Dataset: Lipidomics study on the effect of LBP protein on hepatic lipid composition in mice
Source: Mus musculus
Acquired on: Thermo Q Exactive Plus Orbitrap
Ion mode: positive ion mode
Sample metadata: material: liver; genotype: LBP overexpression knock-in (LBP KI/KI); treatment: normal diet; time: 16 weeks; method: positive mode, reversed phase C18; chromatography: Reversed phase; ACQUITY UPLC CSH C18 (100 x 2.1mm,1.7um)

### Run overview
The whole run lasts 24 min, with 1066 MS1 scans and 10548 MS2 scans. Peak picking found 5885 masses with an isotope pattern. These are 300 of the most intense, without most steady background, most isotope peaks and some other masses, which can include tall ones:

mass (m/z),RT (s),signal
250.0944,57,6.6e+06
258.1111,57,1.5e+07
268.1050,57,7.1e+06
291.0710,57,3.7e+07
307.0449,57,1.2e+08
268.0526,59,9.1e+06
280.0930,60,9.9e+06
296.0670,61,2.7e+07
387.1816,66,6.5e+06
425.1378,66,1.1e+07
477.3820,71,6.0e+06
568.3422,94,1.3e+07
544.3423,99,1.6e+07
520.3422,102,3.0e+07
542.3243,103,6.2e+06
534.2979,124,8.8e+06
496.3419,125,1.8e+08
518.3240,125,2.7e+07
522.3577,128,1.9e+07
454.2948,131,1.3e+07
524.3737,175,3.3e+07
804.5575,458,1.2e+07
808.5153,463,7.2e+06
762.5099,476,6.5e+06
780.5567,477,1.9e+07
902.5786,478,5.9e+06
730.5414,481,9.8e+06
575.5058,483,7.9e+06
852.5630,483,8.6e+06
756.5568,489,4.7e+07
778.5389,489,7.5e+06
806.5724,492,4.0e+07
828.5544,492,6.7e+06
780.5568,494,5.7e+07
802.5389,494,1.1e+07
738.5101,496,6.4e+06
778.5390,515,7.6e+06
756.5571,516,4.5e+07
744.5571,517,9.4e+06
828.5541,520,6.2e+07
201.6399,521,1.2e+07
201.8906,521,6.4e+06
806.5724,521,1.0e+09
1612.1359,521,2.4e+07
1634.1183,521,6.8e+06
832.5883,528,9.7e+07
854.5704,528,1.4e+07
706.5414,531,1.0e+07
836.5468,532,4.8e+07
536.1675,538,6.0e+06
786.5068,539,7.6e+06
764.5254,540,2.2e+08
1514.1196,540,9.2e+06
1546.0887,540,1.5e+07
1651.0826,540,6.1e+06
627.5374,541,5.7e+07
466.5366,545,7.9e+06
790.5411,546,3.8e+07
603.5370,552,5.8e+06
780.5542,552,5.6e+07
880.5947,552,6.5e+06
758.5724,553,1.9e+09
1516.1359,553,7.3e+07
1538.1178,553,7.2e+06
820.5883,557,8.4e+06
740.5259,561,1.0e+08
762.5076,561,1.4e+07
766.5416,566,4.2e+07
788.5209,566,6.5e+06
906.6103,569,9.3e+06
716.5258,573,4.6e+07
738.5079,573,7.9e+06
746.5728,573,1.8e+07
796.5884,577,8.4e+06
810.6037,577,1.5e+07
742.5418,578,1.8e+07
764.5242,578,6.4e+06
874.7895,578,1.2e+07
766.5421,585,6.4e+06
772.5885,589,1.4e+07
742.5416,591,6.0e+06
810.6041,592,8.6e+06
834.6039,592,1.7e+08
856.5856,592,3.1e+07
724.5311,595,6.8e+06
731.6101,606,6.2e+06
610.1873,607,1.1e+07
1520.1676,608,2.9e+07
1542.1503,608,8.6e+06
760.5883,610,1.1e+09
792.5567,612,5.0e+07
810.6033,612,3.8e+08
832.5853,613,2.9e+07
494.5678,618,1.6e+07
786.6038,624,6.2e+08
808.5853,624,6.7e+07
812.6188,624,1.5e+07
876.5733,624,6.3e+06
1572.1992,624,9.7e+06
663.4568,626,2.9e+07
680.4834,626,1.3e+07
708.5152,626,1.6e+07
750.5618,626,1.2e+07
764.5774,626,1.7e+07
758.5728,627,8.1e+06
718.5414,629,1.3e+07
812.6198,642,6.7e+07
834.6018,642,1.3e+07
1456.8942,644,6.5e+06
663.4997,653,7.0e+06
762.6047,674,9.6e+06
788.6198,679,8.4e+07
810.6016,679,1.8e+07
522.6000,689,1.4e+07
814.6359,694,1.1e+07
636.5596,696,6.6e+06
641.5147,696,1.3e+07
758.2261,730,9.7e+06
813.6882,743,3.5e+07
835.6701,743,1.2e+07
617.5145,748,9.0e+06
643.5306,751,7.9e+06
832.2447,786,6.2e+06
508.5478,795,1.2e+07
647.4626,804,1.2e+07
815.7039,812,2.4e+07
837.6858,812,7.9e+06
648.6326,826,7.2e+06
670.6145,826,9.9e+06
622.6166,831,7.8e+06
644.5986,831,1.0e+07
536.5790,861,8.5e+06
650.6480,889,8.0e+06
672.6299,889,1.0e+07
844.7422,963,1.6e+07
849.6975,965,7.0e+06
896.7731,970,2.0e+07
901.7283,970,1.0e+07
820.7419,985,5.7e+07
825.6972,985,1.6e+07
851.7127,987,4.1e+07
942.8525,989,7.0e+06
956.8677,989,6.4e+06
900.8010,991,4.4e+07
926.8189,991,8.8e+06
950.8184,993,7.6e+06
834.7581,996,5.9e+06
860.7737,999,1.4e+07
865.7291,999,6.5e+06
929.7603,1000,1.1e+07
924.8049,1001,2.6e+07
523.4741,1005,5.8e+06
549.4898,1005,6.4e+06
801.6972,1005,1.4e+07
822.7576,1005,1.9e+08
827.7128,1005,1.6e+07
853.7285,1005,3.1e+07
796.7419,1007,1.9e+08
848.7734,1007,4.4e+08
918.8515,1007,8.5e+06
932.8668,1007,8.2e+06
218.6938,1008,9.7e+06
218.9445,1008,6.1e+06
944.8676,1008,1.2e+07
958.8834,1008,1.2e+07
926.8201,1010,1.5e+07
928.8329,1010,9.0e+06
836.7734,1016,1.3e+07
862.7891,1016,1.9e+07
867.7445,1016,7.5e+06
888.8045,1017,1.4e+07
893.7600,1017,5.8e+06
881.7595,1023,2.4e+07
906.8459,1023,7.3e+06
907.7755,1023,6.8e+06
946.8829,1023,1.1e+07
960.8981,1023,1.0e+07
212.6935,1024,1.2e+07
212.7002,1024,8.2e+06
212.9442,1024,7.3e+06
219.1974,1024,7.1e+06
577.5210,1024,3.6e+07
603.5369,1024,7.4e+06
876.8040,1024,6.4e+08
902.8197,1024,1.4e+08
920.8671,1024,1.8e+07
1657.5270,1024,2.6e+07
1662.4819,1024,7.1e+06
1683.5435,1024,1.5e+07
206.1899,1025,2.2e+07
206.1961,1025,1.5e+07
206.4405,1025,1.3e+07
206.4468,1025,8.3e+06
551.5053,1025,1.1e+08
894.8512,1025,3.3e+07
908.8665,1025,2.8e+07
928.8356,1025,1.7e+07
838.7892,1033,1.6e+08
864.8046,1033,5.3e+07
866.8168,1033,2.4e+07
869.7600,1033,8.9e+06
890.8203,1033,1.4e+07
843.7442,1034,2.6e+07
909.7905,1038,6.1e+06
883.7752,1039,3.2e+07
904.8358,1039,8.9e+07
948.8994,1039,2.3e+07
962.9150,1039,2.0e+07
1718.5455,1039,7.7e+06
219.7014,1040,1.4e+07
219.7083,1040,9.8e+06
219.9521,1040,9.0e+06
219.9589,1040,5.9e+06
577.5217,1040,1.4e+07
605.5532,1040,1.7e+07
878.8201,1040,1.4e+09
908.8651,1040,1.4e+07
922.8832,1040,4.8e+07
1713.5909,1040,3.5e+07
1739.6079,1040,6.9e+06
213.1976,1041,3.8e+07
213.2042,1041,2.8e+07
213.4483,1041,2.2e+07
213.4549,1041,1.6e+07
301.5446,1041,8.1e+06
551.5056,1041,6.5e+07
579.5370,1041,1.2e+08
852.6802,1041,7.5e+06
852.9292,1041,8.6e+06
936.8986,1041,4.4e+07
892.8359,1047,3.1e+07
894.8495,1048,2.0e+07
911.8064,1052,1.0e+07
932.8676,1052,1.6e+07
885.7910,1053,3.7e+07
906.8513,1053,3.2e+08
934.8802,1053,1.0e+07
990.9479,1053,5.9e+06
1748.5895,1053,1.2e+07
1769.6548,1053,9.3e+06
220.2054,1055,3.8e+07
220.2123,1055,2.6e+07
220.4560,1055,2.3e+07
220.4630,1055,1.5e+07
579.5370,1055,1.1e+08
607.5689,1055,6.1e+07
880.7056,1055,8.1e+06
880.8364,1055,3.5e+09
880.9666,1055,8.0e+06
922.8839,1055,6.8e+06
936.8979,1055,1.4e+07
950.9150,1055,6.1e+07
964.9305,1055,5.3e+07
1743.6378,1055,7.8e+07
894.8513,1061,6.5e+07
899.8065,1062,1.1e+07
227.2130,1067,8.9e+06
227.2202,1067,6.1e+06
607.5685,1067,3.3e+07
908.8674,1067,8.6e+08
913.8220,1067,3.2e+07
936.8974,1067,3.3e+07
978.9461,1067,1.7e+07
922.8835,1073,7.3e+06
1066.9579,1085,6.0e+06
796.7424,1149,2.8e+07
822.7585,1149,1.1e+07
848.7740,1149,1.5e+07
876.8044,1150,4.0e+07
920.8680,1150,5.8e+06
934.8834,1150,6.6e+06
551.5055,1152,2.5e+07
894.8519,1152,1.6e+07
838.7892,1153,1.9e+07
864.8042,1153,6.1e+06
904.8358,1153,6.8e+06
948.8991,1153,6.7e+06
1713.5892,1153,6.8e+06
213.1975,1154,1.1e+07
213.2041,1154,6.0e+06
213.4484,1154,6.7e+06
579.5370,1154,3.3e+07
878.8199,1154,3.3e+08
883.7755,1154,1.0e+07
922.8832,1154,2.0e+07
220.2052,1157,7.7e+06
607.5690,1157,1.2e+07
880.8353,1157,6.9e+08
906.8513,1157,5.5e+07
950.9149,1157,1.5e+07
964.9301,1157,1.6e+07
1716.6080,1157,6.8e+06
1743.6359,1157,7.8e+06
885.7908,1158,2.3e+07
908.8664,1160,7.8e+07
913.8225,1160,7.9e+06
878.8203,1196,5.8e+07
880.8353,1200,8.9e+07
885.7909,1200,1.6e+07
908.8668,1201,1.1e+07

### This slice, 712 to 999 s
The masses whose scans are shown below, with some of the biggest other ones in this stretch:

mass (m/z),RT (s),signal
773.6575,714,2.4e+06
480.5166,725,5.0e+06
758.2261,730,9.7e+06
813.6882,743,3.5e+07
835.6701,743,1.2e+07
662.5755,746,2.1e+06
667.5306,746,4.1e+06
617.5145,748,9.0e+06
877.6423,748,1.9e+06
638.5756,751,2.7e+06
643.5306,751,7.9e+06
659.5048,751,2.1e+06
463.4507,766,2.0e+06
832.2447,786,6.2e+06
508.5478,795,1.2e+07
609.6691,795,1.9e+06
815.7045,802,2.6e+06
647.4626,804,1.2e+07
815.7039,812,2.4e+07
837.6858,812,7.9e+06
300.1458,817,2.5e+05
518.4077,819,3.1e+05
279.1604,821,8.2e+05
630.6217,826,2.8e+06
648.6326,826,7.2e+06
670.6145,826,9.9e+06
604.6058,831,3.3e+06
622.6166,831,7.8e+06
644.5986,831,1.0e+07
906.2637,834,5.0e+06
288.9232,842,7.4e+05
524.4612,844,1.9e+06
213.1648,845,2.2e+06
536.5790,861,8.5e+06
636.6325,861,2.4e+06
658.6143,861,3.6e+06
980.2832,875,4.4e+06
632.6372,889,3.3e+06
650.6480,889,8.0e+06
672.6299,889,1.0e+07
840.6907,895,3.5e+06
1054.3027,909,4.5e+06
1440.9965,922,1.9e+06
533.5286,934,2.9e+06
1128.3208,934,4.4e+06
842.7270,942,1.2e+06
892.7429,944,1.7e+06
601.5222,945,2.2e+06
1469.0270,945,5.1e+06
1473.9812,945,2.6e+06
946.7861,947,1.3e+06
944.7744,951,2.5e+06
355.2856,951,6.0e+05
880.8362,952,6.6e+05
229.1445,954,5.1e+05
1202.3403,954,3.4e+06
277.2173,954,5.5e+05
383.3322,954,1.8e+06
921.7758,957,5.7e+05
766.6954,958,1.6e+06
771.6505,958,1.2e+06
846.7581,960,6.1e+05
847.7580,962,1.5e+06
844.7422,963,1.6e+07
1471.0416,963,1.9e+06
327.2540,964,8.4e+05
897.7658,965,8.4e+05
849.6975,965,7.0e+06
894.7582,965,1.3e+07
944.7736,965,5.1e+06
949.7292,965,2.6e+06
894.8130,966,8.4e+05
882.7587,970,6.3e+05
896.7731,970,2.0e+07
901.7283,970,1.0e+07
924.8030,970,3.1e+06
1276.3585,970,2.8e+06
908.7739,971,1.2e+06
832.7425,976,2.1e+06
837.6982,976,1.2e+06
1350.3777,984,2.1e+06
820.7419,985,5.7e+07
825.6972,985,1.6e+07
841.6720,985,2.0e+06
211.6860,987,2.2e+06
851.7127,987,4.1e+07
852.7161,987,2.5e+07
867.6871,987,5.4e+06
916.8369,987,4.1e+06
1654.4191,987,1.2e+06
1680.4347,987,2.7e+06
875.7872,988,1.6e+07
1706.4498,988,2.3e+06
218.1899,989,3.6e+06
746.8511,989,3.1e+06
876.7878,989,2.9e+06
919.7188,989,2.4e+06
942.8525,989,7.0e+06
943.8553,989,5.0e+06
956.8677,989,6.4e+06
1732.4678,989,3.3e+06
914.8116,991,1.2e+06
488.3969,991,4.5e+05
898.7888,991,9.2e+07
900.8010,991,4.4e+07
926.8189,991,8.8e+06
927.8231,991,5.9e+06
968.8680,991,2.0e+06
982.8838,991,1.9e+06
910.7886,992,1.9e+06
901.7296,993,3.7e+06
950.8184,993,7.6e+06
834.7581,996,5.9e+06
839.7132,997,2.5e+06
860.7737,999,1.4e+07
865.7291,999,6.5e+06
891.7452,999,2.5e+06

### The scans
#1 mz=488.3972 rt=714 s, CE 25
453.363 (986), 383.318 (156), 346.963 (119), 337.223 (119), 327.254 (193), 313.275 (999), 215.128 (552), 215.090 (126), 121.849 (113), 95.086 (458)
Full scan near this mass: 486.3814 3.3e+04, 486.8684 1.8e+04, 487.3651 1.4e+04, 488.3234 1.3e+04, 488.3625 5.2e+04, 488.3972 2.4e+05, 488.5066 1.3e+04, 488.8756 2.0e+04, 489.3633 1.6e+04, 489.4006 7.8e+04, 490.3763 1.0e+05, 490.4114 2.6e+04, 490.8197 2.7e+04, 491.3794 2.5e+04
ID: Ion formula probably C27H54NO6+.
Annotated peaks: 95.086 C7H11+ | 313.275 C19H37O3+ | 383.318 C23H43O4+ | 453.363 C27H49O5+ (H2O + NH3 lost)

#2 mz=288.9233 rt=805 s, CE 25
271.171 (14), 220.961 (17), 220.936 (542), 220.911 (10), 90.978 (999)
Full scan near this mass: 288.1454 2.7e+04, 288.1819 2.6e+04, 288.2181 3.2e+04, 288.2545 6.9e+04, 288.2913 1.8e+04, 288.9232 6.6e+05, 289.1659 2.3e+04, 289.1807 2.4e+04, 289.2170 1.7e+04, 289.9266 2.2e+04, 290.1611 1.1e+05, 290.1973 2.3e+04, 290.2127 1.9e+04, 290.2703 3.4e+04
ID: Reads as inorganic or metal-containing ion. A better scan would help confirm this.

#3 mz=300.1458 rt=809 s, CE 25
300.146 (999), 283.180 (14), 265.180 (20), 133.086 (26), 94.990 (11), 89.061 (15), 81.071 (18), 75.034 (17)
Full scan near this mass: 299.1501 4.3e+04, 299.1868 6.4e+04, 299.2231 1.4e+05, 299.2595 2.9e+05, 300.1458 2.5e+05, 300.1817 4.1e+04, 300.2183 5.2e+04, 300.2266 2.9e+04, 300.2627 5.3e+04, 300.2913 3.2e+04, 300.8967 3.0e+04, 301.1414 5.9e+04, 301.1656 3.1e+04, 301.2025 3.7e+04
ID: Ion formula probably C14H22NO6+. This spectrum alone may not be enough to confirm it. The spectrum may be mixed.

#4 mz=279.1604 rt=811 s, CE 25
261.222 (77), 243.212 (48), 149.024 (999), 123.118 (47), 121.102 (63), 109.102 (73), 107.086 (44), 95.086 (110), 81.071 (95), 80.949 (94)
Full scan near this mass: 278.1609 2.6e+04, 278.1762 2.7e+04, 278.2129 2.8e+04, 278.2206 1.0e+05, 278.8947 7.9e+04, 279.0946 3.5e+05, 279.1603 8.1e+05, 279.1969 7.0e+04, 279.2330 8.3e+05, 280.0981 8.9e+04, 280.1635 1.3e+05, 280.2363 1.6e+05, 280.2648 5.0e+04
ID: C16H23O4+; most likely C16H22O4 as [M+H]+. No structure assigned. Class: Benzene and substituted derivatives. The spectrum may be mixed.
Annotated peaks: 81.071 C6H9+ | 95.086 C7H11+ | 107.086 C8H11+ | 109.102 C8H13+ | 121.102 C9H13+ | 123.118 C9H15+ | 149.024 C8H5O3+

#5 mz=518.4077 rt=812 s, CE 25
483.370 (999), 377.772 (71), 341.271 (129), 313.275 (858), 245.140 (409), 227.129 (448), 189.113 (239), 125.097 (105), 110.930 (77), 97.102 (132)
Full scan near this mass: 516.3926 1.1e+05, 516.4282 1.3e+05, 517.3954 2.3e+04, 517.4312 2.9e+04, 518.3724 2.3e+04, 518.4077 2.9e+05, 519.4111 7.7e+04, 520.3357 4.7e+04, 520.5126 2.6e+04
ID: Ion formula C28H56NO7+; adduct and structure open.

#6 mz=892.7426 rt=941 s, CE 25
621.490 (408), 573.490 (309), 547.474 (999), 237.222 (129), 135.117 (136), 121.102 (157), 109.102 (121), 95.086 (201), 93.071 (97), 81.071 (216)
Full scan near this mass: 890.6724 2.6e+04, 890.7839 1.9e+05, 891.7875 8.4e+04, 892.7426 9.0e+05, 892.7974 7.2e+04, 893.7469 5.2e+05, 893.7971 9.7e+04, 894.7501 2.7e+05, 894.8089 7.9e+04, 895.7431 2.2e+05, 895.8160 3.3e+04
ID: Level 3: TG 54:8 | C57H94O6 | [M+NH4]+. Sum composition; the individual chains are not resolved.
Annotated peaks: 81.071 C6H9+ | 93.071 C7H9+ | 95.086 C7H11+ | 109.102 C8H13+ | 121.102 C9H13+ | 135.117 C10H15+ | 237.222 C16H29O+ | 547.474 C35H63O4+ | 573.490 C37H65O4+

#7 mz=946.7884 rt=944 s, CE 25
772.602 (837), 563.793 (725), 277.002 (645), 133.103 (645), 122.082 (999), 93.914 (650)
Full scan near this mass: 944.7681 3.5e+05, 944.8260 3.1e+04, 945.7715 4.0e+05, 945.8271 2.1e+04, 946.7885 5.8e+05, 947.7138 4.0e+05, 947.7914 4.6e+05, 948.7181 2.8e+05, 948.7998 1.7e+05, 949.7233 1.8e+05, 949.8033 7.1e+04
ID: Ion formula probably C61H104NO6+. A better scan would help confirm this.

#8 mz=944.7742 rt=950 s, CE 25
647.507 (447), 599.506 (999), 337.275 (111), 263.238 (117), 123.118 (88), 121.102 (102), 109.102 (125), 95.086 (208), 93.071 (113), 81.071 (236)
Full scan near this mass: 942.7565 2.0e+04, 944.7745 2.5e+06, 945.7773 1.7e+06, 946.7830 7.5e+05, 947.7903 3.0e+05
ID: Lipid: TG 58:10 (C61H98O6, [M+NH4]+).
Annotated peaks: 81.071 C6H9+ | 93.071 C7H9+ | 95.086 C7H11+ | 109.102 C8H13+ | 121.102 C9H13+ | 123.118 C9H15+ | 599.506 C39H67O4+ | 647.507 C43H67O4+

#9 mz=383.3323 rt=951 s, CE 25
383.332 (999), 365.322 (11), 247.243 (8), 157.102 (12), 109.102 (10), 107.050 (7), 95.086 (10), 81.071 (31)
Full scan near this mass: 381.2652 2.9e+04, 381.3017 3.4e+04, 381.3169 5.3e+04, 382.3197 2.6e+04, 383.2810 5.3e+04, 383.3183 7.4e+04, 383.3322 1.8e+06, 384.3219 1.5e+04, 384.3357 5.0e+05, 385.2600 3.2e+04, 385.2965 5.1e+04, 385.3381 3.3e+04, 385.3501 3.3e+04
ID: Ion formula C27H43O+; adduct and structure open. Class: Steroids and steroid derivatives.
Annotated peaks: 81.071 C6H9+ | 95.086 C7H11+ | 107.050 C7H7O+ | 109.102 C8H13+ | 157.102 C12H13+ | 247.243 C18H31+ | 365.322 C27H41+ (H2O lost) | 383.332 C27H43O+ precursor

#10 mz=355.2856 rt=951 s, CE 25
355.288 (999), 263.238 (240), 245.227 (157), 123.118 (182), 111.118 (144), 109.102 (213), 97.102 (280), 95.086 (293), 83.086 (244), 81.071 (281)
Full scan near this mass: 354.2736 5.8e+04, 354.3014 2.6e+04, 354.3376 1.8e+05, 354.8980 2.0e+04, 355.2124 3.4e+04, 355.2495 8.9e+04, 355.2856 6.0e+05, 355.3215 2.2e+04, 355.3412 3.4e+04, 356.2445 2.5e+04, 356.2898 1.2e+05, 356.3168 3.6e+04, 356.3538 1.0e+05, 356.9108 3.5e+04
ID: Ion formula C21H39O4+; adduct and structure open. May be an in-source fragment.
Annotated peaks: 81.071 C6H9+ | 83.086 C6H11+ | 95.086 C7H11+ | 97.102 C7H13+ | 109.102 C8H13+ | 111.118 C8H15+ | 123.118 C9H15+ | 355.288 C21H39O4+ precursor

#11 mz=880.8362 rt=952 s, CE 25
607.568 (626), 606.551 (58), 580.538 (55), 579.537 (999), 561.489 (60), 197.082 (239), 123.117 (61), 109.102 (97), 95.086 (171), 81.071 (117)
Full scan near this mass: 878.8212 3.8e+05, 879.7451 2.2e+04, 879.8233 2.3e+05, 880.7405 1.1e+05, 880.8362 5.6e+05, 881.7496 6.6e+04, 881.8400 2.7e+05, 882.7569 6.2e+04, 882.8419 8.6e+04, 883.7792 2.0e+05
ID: [M+NH4]+ of TG 52:0, C55H106O6 (rule-based lipid annotation).
Annotated peaks: 81.071 C6H9+ | 95.086 C7H11+ | 109.102 C8H13+ | 123.117 C9H15+ | 197.082 C10H13O4+ | 579.537 C37H71O4+

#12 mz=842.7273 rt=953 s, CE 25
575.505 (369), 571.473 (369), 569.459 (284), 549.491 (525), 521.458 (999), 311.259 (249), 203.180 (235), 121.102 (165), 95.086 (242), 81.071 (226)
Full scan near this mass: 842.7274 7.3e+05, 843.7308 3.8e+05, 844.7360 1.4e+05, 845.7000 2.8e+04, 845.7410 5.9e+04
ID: triacylglycerol; TG 50:5; C53H92O6; [M+NH4]+.
Annotated peaks: 81.071 C6H9+ | 95.086 C7H11+ | 121.102 C9H13+ | 549.491 C35H65O4+

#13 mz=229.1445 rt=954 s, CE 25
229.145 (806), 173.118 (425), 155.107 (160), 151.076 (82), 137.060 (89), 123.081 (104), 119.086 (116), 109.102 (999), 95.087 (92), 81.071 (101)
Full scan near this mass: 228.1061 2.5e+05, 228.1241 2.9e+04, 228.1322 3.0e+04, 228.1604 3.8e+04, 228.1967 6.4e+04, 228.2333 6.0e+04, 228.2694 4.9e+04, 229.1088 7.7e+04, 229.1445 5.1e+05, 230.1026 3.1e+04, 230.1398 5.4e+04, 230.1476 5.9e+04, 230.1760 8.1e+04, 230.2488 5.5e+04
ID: C12H21O4+; most likely C12H20O4 as [M+H]+. No structure assigned.
Annotated peaks: 81.071 C6H9+ | 95.087 C7H11+ | 109.102 C8H13+ | 119.086 C9H11+ | 123.081 C8H11O+ | 151.076 C9H11O2+ | 155.107 C9H15O2+ (C3H6O2 lost) | 173.118 C9H17O3+ (C3H4O lost) | 229.145 C12H21O4+ precursor

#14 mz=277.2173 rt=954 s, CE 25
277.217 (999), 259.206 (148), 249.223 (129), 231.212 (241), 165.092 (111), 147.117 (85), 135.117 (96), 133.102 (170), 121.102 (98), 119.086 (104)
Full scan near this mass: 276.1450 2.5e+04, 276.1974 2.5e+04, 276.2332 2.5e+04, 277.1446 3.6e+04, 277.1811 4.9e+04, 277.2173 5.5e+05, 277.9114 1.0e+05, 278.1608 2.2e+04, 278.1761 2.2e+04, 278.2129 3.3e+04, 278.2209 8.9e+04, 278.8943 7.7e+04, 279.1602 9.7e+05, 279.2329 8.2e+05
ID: Ion formula C18H29O2+; adduct and structure open.
Annotated peaks: 119.086 C9H11+ | 121.102 C9H13+ | 133.102 C10H13+ | 135.117 C10H15+ | 147.117 C11H15+ | 165.092 C10H13O2+ | 231.212 C17H27+ (CH2O2 lost) | 249.223 C17H29O+ (CO lost) | 277.217 C18H29O2+ precursor

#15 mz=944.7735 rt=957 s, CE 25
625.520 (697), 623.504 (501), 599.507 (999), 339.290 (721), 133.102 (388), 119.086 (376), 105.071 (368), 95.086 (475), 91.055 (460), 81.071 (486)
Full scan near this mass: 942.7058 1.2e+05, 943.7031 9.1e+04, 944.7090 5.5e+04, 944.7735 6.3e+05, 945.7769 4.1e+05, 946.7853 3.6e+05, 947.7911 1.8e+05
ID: Ion formula probably C61H102NO6+.
Annotated peaks: 81.071 C6H9+ | 91.055 C7H7+ | 95.086 C7H11+ | 105.071 C8H9+ | 119.086 C9H11+ | 133.102 C10H13+ | 599.507 C39H67O4+

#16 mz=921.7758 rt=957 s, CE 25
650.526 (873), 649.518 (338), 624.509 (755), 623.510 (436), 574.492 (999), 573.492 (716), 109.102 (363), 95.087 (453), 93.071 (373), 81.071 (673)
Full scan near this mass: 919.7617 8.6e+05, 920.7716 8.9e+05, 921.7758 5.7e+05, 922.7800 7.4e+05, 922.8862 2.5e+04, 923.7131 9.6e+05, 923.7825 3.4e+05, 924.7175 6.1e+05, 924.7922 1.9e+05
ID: Ion formula C59H102NO6+; adduct and structure open. Class: Glycerolipids. The selected precursor is its M+1 isotope peak.

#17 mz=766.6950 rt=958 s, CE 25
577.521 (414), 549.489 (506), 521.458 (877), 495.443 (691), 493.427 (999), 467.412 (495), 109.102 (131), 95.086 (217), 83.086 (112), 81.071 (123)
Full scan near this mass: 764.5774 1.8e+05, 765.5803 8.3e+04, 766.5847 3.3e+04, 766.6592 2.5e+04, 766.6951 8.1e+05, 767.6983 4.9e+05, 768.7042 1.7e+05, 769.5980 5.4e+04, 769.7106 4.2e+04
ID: Lipid: TG 44:1 (C47H88O6, [M+NH4]+).
Annotated peaks: 81.071 C6H9+ | 83.086 C6H11+ | 95.086 C7H11+ | 109.102 C8H13+ | 467.412 C29H55O4+

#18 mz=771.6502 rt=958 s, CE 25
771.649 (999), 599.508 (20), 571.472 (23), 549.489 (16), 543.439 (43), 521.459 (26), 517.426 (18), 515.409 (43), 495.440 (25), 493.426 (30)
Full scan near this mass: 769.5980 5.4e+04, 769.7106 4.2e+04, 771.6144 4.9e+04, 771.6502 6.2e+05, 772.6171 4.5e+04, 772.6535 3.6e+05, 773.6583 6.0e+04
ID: Elutes with scan 17, and together they fit one molecule, C47H88O6, as [M+NH4]+ there and [M+Na]+ here. Without that clue: No annotation.

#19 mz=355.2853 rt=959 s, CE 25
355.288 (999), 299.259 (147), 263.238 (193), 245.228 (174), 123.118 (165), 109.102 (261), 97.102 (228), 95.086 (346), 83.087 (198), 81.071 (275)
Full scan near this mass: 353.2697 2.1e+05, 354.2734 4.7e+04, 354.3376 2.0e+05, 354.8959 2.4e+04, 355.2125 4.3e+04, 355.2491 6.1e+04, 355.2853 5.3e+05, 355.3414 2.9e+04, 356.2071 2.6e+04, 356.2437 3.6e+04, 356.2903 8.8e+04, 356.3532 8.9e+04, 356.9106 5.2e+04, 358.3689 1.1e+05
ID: Ion formula C21H39O4+; adduct and structure open.
Annotated peaks: 81.071 C6H9+ | 83.087 C6H11+ | 95.086 C7H11+ | 97.102 C7H13+ | 109.102 C8H13+ | 123.118 C9H15+ | 245.228 C18H29+ | 263.238 C18H31O+ (C3H8O3 lost) | 355.288 C21H39O4+ precursor

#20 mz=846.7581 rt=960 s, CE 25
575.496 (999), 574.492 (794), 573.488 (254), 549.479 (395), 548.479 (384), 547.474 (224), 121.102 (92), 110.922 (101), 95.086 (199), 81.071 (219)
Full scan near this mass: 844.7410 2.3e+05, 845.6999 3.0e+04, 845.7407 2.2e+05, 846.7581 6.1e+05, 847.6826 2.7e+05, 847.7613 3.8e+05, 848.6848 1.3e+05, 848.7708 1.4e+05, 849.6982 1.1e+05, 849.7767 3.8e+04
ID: Ion formula C53H100NO6+; adduct and structure open. Class: Glycerolipids. A better scan would help confirm this.
Annotated peaks: 81.071 C6H9+ | 95.086 C7H11+ | 121.102 C9H13+ | 547.474 C35H63O4+ | 549.479 C34H63NO4+• | 575.496 C36H65NO4+•

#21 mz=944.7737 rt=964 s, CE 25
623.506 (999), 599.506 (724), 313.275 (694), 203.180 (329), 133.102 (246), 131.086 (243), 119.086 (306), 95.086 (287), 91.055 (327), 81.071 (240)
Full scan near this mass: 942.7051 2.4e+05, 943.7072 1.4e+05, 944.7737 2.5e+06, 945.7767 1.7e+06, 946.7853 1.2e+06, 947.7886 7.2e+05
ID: Ion formula C61H102NO6+; adduct and structure open. Class: Glycerolipids.
Annotated peaks: 81.071 C6H9+ | 91.055 C7H7+ | 95.086 C7H11+ | 119.086 C9H11+ | 131.086 C10H11+ | 133.102 C10H13+ | 203.180 C15H23+

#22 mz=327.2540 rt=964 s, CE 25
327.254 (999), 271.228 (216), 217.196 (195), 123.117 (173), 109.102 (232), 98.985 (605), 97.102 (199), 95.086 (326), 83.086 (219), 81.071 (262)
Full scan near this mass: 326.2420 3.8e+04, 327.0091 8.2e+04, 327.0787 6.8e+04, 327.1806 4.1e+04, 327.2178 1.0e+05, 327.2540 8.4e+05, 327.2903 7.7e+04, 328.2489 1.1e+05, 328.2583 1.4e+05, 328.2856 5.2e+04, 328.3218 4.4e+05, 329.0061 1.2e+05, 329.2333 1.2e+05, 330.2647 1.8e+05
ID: Ion formula C19H35O4+; adduct and structure open. A better scan would help confirm this.
Annotated peaks: 81.071 C6H9+ | 83.086 C6H11+ | 95.086 C7H11+ | 97.102 C7H13+ | 109.102 C8H13+ | 123.117 C9H15+ | 217.196 C16H25+ | 327.254 C19H35O4+ precursor

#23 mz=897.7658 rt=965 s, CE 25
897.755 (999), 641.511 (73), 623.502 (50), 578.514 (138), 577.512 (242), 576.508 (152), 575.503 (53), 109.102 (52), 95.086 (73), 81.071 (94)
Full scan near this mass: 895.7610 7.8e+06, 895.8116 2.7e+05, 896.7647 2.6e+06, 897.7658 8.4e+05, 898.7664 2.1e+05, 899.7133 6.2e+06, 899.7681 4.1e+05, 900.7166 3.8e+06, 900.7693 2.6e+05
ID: By mass alone: 109.102 C8H13+, 95.086 C7H11+, 81.071 C6H9+.

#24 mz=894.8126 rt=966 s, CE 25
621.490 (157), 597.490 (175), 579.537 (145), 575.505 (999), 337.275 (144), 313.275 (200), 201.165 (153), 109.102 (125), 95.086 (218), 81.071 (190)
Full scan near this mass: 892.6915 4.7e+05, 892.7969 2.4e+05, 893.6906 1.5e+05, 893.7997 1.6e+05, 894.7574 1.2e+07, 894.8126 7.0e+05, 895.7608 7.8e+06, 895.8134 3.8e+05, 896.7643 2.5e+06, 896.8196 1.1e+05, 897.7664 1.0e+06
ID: By mass alone: 109.102 C8H13+, 95.086 C7H11+, 81.071 C6H9+. The spectrum may be mixed.

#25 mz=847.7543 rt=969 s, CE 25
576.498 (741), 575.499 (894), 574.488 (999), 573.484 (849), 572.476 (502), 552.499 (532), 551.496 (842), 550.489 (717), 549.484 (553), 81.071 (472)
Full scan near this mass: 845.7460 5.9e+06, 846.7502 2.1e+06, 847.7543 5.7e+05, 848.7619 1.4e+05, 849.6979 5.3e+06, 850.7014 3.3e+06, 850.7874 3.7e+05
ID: Ion formula probably C52H99N2O6+. This ion alone may not settle the call.

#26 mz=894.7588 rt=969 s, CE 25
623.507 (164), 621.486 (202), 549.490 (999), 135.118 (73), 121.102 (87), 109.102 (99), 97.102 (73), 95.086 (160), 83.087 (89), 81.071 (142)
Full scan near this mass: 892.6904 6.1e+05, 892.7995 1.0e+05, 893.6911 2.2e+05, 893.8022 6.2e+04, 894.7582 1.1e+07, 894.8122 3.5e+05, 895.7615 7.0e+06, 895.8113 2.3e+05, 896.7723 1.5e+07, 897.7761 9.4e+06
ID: Level 3: TG 54:7 | C57H96O6 | [M+NH4]+. Only the total of carbons and double bonds is known.
Annotated peaks: 81.071 C6H9+ | 83.087 C6H11+ | 95.086 C7H11+ | 97.102 C7H13+ | 109.102 C8H13+ | 121.102 C9H13+ | 135.118 C10H15+ | 623.507 C41H67O4+

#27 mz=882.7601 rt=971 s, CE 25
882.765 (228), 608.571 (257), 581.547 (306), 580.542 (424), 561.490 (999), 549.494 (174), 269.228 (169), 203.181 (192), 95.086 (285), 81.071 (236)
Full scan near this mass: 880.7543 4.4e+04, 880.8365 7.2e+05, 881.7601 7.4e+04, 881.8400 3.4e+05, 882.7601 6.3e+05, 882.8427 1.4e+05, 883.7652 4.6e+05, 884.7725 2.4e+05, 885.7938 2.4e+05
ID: C56H100NO6+; most likely C56H96O6 as [M+NH4]+. No structure assigned. Class: Glycerolipids.
Annotated peaks: 81.071 C6H9+ | 95.086 C7H11+ | 203.181 C15H23+ | 549.494 C35H65O4+ | 561.490 C36H65O4+ | 882.765 C56H100NO6+ precursor

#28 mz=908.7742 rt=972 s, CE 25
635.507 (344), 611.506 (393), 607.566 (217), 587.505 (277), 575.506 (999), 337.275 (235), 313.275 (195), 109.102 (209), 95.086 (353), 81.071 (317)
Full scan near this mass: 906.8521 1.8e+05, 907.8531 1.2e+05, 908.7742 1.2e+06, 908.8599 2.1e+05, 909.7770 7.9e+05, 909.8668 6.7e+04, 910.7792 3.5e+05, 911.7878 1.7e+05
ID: [M+NH4]+ of TG 55:7, C58H98O6 (rule-based lipid annotation).
Annotated peaks: 81.071 C6H9+ | 95.086 C7H11+ | 109.102 C8H13+ | 313.275 C19H37O3+ | 337.275 C21H37O3+ | 611.506 C40H67O4+ | 635.507 C42H67O4+

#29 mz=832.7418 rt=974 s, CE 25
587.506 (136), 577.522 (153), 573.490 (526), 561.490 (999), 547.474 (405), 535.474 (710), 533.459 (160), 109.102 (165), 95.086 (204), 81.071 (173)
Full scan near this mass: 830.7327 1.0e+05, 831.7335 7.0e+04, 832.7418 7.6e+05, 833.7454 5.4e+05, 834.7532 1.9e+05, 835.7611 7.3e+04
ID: Level 3: TG 49:3 | C52H94O6 | [M+NH4]+.
Annotated peaks: 81.071 C6H9+ | 95.086 C7H11+ | 109.102 C8H13+ | 533.459 C34H61O4+ | 561.490 C36H65O4+ | 577.522 C37H69O4+ | 587.506 C38H67O4+

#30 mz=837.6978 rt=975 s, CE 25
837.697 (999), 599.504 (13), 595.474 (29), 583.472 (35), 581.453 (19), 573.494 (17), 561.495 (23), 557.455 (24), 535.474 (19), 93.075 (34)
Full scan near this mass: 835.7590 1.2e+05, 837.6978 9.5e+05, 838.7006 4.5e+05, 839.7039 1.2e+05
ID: Appears at about the same time as scan 29, and the two masses fit one molecule, C52H94O6, as [M+NH4]+ there and [M+Na]+ here. The ion is then C52H94NaO6+.
Annotated peaks: 535.474 C32H64NaO4+ | 573.494 C37H65O4+ | 595.474 C37H64NaO4+ | 599.504 C37H68NaO4+ | 837.697 C52H94NaO6+ precursor

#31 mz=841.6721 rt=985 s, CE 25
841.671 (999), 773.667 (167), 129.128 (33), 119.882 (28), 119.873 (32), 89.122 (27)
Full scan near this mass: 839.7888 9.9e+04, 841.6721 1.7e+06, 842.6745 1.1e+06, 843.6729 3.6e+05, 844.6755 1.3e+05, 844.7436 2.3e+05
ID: Ion formula C51H94KO6+; adduct and structure open. This ion alone may not settle the call.

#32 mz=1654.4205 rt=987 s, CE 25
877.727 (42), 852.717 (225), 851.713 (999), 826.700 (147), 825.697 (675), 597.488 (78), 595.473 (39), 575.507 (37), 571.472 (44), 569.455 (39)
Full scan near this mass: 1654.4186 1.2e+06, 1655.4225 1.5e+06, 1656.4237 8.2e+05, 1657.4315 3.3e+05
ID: Ion formula probably C106H189O12+. This ion alone may not settle the call. Much of the strong signal is not assigned to this ion.

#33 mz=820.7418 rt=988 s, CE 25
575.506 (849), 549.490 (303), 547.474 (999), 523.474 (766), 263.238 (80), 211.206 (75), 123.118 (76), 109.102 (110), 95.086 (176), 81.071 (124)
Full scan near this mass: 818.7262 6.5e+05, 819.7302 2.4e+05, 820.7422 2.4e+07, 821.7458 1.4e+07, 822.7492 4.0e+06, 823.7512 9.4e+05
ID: Comes out with scan 31, and together they fit one molecule, C51H94O6, as [M+K]+ there and [M+NH4]+ here. triacylglycerol; TG 48:2; C51H94O6; [M+NH4]+. Only the total of carbons and double bonds is known.
Annotated peaks: 81.071 C6H9+ | 95.086 C7H11+ | 109.102 C8H13+ | 123.118 C9H15+ | 211.206 C14H27O+

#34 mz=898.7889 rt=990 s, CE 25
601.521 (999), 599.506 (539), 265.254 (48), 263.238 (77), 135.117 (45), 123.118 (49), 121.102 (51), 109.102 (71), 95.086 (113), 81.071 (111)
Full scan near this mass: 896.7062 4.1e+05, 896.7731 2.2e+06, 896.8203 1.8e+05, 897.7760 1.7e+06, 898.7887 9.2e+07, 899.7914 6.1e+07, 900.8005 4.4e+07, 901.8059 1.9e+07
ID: triacylglycerol; TG 54:5; C57H100O6; [M+NH4]+.
Annotated peaks: 81.071 C6H9+ | 95.086 C7H11+ | 109.102 C8H13+ | 121.102 C9H13+ | 123.118 C9H15+ | 135.117 C10H15+ | 599.506 C39H67O4+

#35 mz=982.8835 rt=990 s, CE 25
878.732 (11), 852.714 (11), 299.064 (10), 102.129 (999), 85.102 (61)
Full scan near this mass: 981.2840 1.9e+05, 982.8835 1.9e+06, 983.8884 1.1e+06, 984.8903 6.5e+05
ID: Ion formula probably C63H116NO6+.
Annotated peaks: 85.102 C6H13+

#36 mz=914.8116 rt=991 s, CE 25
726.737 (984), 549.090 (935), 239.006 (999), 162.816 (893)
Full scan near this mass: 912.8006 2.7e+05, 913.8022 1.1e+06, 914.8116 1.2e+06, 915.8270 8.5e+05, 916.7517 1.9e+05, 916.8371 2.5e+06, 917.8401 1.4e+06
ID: Ion formula C58H106NO6+; adduct and structure open. The selected precursor is its M+2 isotope peak.

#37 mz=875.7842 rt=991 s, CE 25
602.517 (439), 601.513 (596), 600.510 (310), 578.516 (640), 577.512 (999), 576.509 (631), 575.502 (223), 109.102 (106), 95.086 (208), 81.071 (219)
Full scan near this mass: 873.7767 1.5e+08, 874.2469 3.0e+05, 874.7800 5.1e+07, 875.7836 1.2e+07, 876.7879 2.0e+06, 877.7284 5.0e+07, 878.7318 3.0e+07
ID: Ion formula probably C54H103N2O6+.
Ranked candidates for C54H99NO6 [M+NH4]+: 7% CCCCCC=CCC=CCCCCCCCC(=O)OC(COC(=O)CCCCCCCC=CCCCCCCCN)COC(=O)CCCCCCCCCCCCCCC (in silico) | 4% CCCCCC=CCC=CCCCCCCCC(=O)OCC(COC(=O)CCCCCCCC=CCCCCCCCN)OC(=O)CCCCCCCCCCCCCCC (in silico) | 89% something else
Annotated peaks: 81.071 C6H9+ | 95.086 C7H11+ | 109.102 C8H13+ | 575.502 C32H67N2O6+ | 577.512 C36H67NO4+• | 601.513 C38H67NO4+•

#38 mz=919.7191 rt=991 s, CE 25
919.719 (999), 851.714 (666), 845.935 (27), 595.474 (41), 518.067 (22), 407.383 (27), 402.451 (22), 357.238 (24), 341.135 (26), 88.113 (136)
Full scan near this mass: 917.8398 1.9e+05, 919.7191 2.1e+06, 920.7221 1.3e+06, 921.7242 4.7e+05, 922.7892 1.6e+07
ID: Comes out with scan 34, and the two masses fit one molecule, C57H100O6, as [M+NH4]+ there and [M+K]+ here. The ion is then C57H100KO6+.

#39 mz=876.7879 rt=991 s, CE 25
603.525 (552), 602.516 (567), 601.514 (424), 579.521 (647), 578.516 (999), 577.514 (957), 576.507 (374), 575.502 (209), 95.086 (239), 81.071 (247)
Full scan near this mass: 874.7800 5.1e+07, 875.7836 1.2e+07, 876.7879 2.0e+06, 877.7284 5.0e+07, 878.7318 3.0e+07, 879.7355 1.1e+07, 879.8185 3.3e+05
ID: By mass alone: 95.086 C7H11+, 81.071 C6H9+.

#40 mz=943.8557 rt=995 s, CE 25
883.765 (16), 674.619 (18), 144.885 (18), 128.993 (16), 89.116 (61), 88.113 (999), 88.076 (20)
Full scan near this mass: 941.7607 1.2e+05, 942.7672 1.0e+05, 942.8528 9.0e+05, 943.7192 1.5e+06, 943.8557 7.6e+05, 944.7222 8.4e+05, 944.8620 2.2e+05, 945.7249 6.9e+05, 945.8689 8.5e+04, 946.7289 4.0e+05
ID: Ion formula probably C60H112NO6+. The selected precursor is its M+1 isotope peak. The spectrum may be mixed.

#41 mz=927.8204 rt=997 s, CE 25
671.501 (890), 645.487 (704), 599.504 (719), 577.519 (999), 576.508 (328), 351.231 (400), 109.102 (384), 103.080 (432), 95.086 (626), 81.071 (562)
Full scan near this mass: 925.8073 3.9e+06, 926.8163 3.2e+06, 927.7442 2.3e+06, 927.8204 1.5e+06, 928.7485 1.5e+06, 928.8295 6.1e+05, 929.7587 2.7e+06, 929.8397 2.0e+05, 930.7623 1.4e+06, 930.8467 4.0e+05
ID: Ion formula probably C58H107N2O6+. This ion alone may not settle the call. The spectrum may be mixed.
Annotated peaks: 81.071 C6H9+ | 95.086 C7H11+ | 109.102 C8H13+ | 351.231 C19H31N2O4+ | 577.519 C32H69N2O6+ | 599.504 C34H67N2O6+ | 645.487 C38H65N2O6+

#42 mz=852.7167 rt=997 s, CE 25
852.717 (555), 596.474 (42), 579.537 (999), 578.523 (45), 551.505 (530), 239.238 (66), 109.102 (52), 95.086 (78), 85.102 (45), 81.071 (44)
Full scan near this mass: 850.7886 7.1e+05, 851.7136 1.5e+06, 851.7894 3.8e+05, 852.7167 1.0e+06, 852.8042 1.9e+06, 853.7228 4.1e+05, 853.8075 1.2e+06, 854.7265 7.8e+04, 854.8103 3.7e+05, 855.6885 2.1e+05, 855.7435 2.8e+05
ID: Ion formula probably C53H96NaO6+. The spectrum may be mixed.

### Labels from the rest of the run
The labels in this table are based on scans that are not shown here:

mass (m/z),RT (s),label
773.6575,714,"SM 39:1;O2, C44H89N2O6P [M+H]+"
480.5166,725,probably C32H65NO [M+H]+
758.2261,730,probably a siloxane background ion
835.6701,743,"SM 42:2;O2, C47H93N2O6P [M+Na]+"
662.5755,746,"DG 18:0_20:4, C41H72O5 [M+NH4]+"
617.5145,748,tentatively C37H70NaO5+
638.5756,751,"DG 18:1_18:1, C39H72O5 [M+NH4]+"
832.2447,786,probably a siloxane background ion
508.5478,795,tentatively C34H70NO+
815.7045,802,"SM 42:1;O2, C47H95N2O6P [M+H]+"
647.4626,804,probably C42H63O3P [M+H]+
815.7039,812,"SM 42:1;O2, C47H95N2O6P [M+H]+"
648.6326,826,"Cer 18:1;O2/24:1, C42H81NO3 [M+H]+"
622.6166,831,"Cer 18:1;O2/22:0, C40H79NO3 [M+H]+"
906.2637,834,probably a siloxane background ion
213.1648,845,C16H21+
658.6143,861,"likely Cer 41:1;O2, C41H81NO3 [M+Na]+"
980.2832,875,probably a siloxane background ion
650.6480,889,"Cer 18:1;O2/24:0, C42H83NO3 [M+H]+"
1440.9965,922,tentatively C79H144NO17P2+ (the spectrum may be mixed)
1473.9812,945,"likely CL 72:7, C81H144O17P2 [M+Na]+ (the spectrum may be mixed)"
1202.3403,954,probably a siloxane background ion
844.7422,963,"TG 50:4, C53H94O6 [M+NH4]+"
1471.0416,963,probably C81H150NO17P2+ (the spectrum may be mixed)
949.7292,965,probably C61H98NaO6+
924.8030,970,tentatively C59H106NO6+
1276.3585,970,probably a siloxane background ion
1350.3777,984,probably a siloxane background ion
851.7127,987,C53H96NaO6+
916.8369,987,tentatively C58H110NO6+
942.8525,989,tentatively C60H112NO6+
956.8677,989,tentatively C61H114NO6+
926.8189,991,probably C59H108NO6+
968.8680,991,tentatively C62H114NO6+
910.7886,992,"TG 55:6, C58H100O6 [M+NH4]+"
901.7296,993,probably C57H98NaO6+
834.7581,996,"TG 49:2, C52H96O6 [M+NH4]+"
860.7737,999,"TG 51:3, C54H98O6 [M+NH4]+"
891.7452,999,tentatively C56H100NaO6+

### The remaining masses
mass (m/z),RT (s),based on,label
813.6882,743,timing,probably [M+H]+ of the molecule that gives 835.6701 (SM 42:2;O2)
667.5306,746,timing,probably [M+Na]+ of the molecule that gives 662.5755 (DG 18:0_20:4)
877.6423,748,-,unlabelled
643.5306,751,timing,probably [M+Na]+ of the molecule that gives 638.5756 (DG 18:1_18:1)
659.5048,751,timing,probably [M+K]+ of the molecule that gives 638.5756 (DG 18:1_18:1)
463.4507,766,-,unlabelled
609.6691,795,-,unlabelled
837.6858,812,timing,probably [M+Na]+ of the molecule that gives 815.7039 (SM 42:1;O2)
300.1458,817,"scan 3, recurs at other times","tentatively C14H22NO6+ (the spectrum may be mixed) (perhaps background, or a peak's tail)"
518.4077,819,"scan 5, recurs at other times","probably C28H56NO7+ (perhaps background, or a peak's tail)"
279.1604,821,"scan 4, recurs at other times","probably C16H22O4 [M+H]+ (the spectrum may be mixed) (perhaps background, or a peak's tail)"
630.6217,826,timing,probably [M+H-H2O]+ of the molecule that gives 648.6326 (Cer 18:1;O2/24:1)
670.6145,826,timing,probably [M+Na]+ of the molecule that gives 648.6326 (Cer 18:1;O2/24:1)
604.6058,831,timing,probably [M+H-H2O]+ of the molecule that gives 622.6166 (Cer 18:1;O2/22:0)
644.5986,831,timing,probably [M+Na]+ of the molecule that gives 622.6166 (Cer 18:1;O2/22:0)
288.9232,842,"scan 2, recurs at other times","probably an inorganic or metal-containing ion (perhaps background, or a peak's tail)"
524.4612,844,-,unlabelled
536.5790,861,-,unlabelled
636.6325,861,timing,probably [M+H]+ of the molecule that gives 658.6143 (likely Cer 41:1;O2)
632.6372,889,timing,probably [M+H-H2O]+ of the molecule that gives 650.6480 (Cer 18:1;O2/24:0)
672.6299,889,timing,probably [M+Na]+ of the molecule that gives 650.6480 (Cer 18:1;O2/24:0)
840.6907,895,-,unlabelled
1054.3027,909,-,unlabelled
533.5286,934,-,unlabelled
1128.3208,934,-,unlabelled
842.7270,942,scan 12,"TG 50:5, C53H92O6 [M+NH4]+"
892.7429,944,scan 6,"TG 54:8, C57H94O6 [M+NH4]+"
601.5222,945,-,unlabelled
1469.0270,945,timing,probably [M+NH4]+ of the molecule that gives 1473.9812 (likely CL 72:7)
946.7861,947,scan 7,tentatively C61H104NO6+
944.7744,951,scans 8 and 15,"TG 58:10, C61H98O6 [M+NH4]+"
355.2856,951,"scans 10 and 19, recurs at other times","C21H39O4+ (perhaps background, or a peak's tail)"
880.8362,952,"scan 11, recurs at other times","TG 52:0, C55H106O6 [M+NH4]+ (perhaps background, or a peak's tail)"
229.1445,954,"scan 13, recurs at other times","probably C12H20O4 [M+H]+ (perhaps background, or a peak's tail)"
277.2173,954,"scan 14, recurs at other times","C18H29O2+ (perhaps background, or a peak's tail)"
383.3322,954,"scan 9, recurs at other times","C27H43O+ (perhaps background, or a peak's tail)"
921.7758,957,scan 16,perhaps an isotope peak of C59H102NO6+
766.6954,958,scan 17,"TG 44:1, C47H88O6 [M+NH4]+"
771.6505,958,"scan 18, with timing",probably [M+Na]+ of the molecule that gives 766.6954 (TG 44:1)
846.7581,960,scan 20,probably C53H100NO6+
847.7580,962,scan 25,tentatively C52H99N2O6+
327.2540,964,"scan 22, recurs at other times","probably C19H35O4+ (perhaps background, or a peak's tail)"
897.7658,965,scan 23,unlabelled
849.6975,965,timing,probably [M+Na]+ of the molecule that gives 844.7422 (TG 50:4)
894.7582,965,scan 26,"TG 54:7, C57H96O6 [M+NH4]+"
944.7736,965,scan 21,C61H102NO6+
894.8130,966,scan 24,unlabelled
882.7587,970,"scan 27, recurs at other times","probably C56H96O6 [M+NH4]+ (perhaps background, or a peak's tail)"
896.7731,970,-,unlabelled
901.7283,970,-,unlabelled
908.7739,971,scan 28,"TG 55:7, C58H98O6 [M+NH4]+"
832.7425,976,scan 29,"TG 49:3, C52H94O6 [M+NH4]+"
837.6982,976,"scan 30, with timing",probably [M+Na]+ of the molecule that gives 832.7425 (TG 49:3)
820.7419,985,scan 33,"TG 48:2, C51H94O6 [M+NH4]+"
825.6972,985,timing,probably [M+Na]+ of the molecule that gives 820.7419 (TG 48:2)
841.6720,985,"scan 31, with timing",probably [M+K]+ of the molecule that gives 820.7419 (TG 48:2)
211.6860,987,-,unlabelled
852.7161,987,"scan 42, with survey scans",probably an isotope peak of 851.7127
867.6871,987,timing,probably [M+K]+ of the molecule that gives 851.7127 (C53H96O6)
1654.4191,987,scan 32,tentatively C106H189O12+ (the spectrum may be mixed)
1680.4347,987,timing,probably [2M+Na]+ of the molecule that gives 851.7127 (C53H96O6)
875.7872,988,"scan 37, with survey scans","probably an isotope peak of 872.7736, and not the ion that its scan alone suggests"
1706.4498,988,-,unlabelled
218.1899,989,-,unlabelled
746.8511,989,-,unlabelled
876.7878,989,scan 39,unlabelled
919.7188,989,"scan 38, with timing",probably [M+K]+ of the molecule that gives 898.7888 (TG 54:5)
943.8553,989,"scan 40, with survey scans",probably an isotope peak of 942.8525
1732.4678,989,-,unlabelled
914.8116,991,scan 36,perhaps an isotope peak of C58H106NO6+
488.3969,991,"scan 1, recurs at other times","tentatively C27H54NO6+ (perhaps background, or a peak's tail)"
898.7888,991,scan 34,"TG 54:5, C57H100O6 [M+NH4]+"
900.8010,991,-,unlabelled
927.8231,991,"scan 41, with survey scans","probably an isotope peak of 926.8189, and not the ion that its scan alone suggests"
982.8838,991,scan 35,tentatively C63H116NO6+
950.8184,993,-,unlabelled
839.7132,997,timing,probably [M+Na]+ of the molecule that gives 834.7581 (TG 49:2)
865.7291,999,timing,probably [M+Na]+ of the molecule that gives 860.7737 (TG 51:3)

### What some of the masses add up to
- At 743 s, 2 masses probably come from one molecule, SM 42:2;O2 (C47H93N2O6P): 835.6701 [M+Na]+ and 813.6882 [M+H]+.
- At 746 s, 2 masses probably come from one molecule, DG 18:0_20:4 (C41H72O5): 662.5755 [M+NH4]+ and 667.5306 [M+Na]+.
- At 751 s, 3 masses probably come from one molecule, DG 18:1_18:1 (C39H72O5): 638.5756 [M+NH4]+, 643.5306 [M+Na]+ and 659.5048 [M+K]+.
- At 812 s, 2 masses probably come from one molecule, SM 42:1;O2 (C47H95N2O6P): 815.7039 [M+H]+ and 837.6858 [M+Na]+.
- At 826 s, 3 masses probably come from one molecule, Cer 18:1;O2/24:1 (C42H81NO3): 648.6326 [M+H]+, 670.6145 [M+Na]+ and 630.6217 [M+H-H2O]+.
- At 831 s, 3 masses probably come from one molecule, Cer 18:1;O2/22:0 (C40H79NO3): 622.6166 [M+H]+, 644.5986 [M+Na]+ and 604.6058 [M+H-H2O]+.
- At 861 s, 2 masses probably come from one molecule, likely Cer 41:1;O2 (C41H81NO3): 658.6143 [M+Na]+ and 636.6325 [M+H]+.
- At 889 s, 3 masses probably come from one molecule, Cer 18:1;O2/24:0 (C42H83NO3): 650.6480 [M+H]+, 672.6299 [M+Na]+ and 632.6372 [M+H-H2O]+.
- At 945 s, 2 masses probably come from one molecule, likely CL 72:7 (C81H144O17P2): 1473.9812 [M+Na]+ and 1469.0270 [M+NH4]+.
- At 958 s, 2 masses probably come from one molecule, TG 44:1 (C47H88O6): 766.6954 [M+NH4]+ and 771.6505 [M+Na]+.
- At 963 s, 2 masses probably come from one molecule, TG 50:4 (C53H94O6): 844.7422 [M+NH4]+ and 849.6975 [M+Na]+.
- At 976 s, 2 masses probably come from one molecule, TG 49:3 (C52H94O6): 832.7425 [M+NH4]+ and 837.6982 [M+Na]+.
- At 985 s, 3 masses probably come from one molecule, TG 48:2 (C51H94O6): 820.7419 [M+NH4]+, 825.6972 [M+Na]+ and 841.6720 [M+K]+.
- At 987 s, 3 masses probably come from one molecule, C53H96O6: 851.7127 [M+Na]+, 867.6871 [M+K]+ and 1680.4347 [2M+Na]+.
- At 991 s, 2 masses probably come from one molecule, TG 54:5 (C57H100O6): 898.7888 [M+NH4]+ and 919.7188 [M+K]+.
- At 996 s, 2 masses probably come from one molecule, TG 49:2 (C52H96O6): 834.7581 [M+NH4]+ and 839.7132 [M+Na]+.
- At 999 s, 2 masses probably come from one molecule, TG 51:3 (C54H98O6): 860.7737 [M+NH4]+ and 865.7291 [M+Na]+.